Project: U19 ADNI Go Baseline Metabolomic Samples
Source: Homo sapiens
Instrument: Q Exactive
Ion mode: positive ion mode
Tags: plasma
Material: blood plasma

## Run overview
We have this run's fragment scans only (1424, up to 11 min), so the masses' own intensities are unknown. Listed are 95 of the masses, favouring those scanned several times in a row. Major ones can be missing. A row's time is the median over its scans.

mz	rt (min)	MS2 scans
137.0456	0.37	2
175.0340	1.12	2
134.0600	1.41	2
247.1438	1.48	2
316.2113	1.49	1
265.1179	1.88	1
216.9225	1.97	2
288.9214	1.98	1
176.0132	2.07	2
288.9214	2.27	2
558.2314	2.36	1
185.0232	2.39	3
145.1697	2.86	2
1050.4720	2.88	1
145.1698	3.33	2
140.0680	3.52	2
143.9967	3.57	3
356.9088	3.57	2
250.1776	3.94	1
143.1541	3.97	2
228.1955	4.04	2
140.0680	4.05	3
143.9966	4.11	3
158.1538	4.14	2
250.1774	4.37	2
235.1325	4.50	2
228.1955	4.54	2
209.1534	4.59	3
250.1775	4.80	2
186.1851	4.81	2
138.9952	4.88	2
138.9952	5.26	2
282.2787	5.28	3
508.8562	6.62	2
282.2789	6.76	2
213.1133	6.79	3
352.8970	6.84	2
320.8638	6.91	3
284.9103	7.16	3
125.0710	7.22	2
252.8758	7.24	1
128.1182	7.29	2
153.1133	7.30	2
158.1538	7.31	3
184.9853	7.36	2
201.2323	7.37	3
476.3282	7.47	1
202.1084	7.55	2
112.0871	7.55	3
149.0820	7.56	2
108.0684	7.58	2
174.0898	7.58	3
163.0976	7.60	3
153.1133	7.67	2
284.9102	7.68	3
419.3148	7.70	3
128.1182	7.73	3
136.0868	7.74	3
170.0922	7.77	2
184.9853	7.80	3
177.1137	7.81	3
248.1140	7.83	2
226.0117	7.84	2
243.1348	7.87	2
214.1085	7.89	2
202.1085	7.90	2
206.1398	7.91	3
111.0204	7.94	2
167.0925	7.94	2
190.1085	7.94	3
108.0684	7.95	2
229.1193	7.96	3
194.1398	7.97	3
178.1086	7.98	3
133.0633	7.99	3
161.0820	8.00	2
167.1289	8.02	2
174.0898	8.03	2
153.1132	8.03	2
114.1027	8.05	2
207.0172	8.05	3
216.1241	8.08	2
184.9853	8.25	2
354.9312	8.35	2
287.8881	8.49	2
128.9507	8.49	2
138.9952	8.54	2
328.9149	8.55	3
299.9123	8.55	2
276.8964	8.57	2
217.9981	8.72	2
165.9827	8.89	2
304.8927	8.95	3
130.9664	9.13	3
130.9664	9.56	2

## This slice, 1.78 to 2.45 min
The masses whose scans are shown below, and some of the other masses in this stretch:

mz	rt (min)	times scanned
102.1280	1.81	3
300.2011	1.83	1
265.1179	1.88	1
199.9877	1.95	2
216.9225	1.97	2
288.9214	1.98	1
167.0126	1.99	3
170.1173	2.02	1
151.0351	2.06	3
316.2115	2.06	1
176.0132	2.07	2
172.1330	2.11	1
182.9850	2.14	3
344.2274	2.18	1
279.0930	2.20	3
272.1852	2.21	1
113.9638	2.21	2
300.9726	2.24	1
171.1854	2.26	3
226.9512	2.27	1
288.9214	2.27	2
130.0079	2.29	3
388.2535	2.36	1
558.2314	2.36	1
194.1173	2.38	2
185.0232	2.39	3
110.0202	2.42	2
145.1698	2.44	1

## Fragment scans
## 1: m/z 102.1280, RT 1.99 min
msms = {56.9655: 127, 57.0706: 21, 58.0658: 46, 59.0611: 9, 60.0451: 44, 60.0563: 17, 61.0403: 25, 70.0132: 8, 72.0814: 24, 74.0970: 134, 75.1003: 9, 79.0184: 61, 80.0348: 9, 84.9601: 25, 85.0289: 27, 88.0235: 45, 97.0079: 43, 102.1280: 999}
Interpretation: [M+H]+ of C6H15N; best candidate, uncertain: Triethylamine, CCN(CC)CC.

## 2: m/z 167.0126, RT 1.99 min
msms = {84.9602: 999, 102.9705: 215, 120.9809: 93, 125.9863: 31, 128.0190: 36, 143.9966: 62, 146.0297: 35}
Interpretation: Likely inorganic or metal-containing ion. Confidence 0.80.

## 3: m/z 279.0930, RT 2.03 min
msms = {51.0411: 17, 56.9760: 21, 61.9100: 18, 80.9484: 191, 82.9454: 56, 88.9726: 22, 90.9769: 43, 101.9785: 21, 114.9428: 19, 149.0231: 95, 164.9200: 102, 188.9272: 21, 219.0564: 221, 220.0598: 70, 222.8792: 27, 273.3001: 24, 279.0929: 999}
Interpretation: Best ion formula, uncertain: C18H16OP+. This scan alone may not settle the call.

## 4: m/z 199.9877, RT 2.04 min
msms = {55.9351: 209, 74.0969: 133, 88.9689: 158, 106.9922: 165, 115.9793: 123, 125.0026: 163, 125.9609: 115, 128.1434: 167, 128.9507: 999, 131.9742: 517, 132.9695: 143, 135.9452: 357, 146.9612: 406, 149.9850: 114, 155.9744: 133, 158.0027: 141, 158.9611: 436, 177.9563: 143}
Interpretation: Likely inorganic or metal-containing ion. Confidence 0.80.

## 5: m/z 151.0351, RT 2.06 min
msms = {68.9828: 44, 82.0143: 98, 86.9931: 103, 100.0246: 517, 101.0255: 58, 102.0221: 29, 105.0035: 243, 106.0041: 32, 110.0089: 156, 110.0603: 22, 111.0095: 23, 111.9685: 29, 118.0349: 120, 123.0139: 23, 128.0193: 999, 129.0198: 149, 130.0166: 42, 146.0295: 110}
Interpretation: Reads as magnesium adduct ion (MgC5H7N2O2+). Confidence 0.79.

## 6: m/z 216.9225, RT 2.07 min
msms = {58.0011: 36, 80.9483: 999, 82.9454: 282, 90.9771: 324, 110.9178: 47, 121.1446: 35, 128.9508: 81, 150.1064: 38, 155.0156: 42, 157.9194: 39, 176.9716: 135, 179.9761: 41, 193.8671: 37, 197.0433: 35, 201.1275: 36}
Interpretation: Reads as salt cluster ion (C2O2ClF3Na3+). Confidence 0.97.

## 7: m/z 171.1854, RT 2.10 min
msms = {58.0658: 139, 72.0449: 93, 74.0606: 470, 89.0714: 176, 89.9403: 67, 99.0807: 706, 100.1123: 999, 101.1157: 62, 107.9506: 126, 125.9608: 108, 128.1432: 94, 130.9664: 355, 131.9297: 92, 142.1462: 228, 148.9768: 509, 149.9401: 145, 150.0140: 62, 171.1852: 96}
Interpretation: Likely formula C10H22N2 ([M+H]+, ion C10H23N2+). Much of the strong signal is not assigned to this ion.

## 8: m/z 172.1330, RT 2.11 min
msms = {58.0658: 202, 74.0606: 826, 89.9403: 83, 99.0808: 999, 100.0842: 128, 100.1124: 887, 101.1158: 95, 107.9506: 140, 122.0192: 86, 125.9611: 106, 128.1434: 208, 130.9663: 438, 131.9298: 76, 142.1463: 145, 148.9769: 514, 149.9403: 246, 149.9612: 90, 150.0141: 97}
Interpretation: Likely formula C9H17NO2 ([M+H]+, ion C9H18NO2+). Confidence 0.84.
Annotated peaks: 128.1434: C8H18N+ (CO2 lost); 100.1124: C6H14N+ (C3H4O2 lost); 99.0808: C6H11O+ (C3H7NO lost); 74.0606: C3H8NO+ (C6H10O lost); 58.0658: C3H8N+

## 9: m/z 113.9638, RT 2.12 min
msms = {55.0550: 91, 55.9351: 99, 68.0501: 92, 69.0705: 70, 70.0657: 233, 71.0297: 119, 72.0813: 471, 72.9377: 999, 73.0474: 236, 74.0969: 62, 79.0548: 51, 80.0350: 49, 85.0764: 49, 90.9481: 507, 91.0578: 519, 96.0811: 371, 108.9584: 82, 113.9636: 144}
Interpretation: Reads as iron adduct ion (FeC2H4NO+). Confidence 0.97.

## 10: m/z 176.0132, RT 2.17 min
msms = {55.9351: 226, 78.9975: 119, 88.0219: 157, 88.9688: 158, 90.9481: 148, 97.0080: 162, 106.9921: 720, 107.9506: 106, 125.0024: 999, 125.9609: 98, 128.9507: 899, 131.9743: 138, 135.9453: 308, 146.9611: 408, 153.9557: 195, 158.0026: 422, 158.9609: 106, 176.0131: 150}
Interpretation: Likely inorganic or metal-containing ion. This scan alone may not settle the call. Confidence 0.78.

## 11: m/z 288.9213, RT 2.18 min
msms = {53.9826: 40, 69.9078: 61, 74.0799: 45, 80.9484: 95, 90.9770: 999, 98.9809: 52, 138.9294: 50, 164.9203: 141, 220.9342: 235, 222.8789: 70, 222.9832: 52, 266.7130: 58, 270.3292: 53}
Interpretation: Likely inorganic or metal-containing ion. This scan alone may not settle the call. Confidence 0.78.

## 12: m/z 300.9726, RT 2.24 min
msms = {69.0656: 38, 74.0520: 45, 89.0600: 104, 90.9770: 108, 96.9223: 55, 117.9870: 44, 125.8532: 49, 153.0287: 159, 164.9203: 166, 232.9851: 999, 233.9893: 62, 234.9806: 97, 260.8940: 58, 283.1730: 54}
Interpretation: Likely inorganic or metal-containing ion. Confidence 0.80.

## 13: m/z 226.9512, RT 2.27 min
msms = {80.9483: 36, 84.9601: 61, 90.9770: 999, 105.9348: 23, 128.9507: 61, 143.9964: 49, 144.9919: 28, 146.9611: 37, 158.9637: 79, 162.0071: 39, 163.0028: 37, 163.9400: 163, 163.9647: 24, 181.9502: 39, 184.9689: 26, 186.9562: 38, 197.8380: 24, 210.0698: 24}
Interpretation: Likely salt cluster ion. Confidence 0.80.

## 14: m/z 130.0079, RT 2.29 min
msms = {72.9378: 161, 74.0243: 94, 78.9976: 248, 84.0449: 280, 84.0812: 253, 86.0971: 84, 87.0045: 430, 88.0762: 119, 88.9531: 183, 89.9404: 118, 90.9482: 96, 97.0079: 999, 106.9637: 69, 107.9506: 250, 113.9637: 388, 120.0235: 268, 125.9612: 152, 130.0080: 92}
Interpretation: No formula scored well. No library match.

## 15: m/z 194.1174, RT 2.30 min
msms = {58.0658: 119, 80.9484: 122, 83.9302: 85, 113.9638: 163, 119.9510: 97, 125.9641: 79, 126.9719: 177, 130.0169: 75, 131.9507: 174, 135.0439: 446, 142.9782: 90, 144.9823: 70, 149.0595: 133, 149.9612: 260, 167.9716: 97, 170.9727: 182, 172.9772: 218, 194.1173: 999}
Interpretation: The ion is C11H16NO2+. This scan alone may not settle the call.

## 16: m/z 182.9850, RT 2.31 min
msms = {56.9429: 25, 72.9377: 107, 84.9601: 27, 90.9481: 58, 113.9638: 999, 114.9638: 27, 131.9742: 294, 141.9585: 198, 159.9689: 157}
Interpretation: Likely inorganic or metal-containing ion. Confidence 0.80.

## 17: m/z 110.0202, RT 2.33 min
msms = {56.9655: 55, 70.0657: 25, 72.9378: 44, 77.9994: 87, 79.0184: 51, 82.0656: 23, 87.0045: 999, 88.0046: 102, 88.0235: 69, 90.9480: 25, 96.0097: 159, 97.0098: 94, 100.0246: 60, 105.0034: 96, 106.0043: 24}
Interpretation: Likely inorganic or metal-containing ion. Confidence 0.91.

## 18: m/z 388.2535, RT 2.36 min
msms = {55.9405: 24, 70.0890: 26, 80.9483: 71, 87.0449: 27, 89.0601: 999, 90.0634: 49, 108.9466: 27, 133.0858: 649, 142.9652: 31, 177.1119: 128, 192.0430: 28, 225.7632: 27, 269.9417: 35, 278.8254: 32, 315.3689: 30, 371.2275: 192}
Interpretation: [M+NH4]+ of C16H34O9, probably Octaethylene glycol, OCCOCCOCCOCCOCCOCCOCCOCCO. Confidence 0.89.
Candidates for C16H34O9 [M+NH4]+, with the chance of each: Octaethylene glycol, OCCOCCOCCOCCOCCOCCOCCOCCO: 0.89; not listed: 0.11
Annotated peaks: 371.2275: C16H35O9+ (NH3 lost); 177.1119: C8H17O4+ (piece *CCOCCOCCOCCO); 133.0858: C6H13O3+ (piece *CCOCCOCCO); 89.0601: C4H9O2+ (piece *CCOCCO)

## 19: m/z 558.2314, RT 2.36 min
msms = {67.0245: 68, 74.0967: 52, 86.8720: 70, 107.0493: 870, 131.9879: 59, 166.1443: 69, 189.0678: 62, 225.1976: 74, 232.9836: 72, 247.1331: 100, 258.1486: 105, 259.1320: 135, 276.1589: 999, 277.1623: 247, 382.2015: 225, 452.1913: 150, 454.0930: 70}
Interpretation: Low-mass fragments fit 107.0493 C7H7O+, 74.0967 C4H12N+. No formula scored well. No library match.

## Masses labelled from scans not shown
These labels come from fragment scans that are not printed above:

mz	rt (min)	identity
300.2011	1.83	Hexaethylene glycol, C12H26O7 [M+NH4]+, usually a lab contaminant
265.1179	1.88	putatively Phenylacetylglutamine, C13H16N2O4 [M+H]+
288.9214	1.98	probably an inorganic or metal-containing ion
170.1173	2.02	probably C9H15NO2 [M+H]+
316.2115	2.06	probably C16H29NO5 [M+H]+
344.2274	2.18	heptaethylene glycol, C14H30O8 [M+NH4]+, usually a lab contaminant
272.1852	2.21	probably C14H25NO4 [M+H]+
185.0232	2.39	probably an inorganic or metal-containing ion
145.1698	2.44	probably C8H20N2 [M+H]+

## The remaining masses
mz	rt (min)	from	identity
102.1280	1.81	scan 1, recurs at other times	tentatively Triethylamine, C6H15N [M+H]+, usually a lab contaminant (perhaps background, or a peak's tail)
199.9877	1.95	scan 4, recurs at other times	probably an inorganic or metal-containing ion (perhaps background, or a peak's tail)
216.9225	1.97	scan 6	probably a salt cluster ion
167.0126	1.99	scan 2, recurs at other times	probably an inorganic or metal-containing ion (perhaps background, or a peak's tail)
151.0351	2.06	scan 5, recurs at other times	probably a magnesium adduct ion (perhaps background, or a peak's tail)
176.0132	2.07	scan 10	probably an inorganic or metal-containing ion
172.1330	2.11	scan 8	probably C9H17NO2 [M+H]+
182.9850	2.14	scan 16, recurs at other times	probably an inorganic or metal-containing ion (perhaps background, or a peak's tail)
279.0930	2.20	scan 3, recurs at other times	tentatively C18H16OP+ (perhaps background, or a peak's tail)
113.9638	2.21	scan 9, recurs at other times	probably an iron adduct ion (perhaps background, or a peak's tail)
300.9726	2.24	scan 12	probably an inorganic or metal-containing ion
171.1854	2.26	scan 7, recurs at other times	probably C10H22N2 [M+H]+ (the spectrum may be mixed) (perhaps background, or a peak's tail)
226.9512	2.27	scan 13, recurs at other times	probably a salt cluster ion (perhaps background, or a peak's tail)
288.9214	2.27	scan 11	probably an inorganic or metal-containing ion
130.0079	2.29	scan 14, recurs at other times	unlabelled (perhaps background, or a peak's tail)
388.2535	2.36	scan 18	likely Octaethylene glycol, C16H34O9 [M+NH4]+, usually a lab contaminant
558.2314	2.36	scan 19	unlabelled
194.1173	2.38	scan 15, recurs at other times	probably C11H16NO2+ (perhaps background, or a peak's tail)
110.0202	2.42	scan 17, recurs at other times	probably an inorganic or metal-containing ion (perhaps background, or a peak's tail)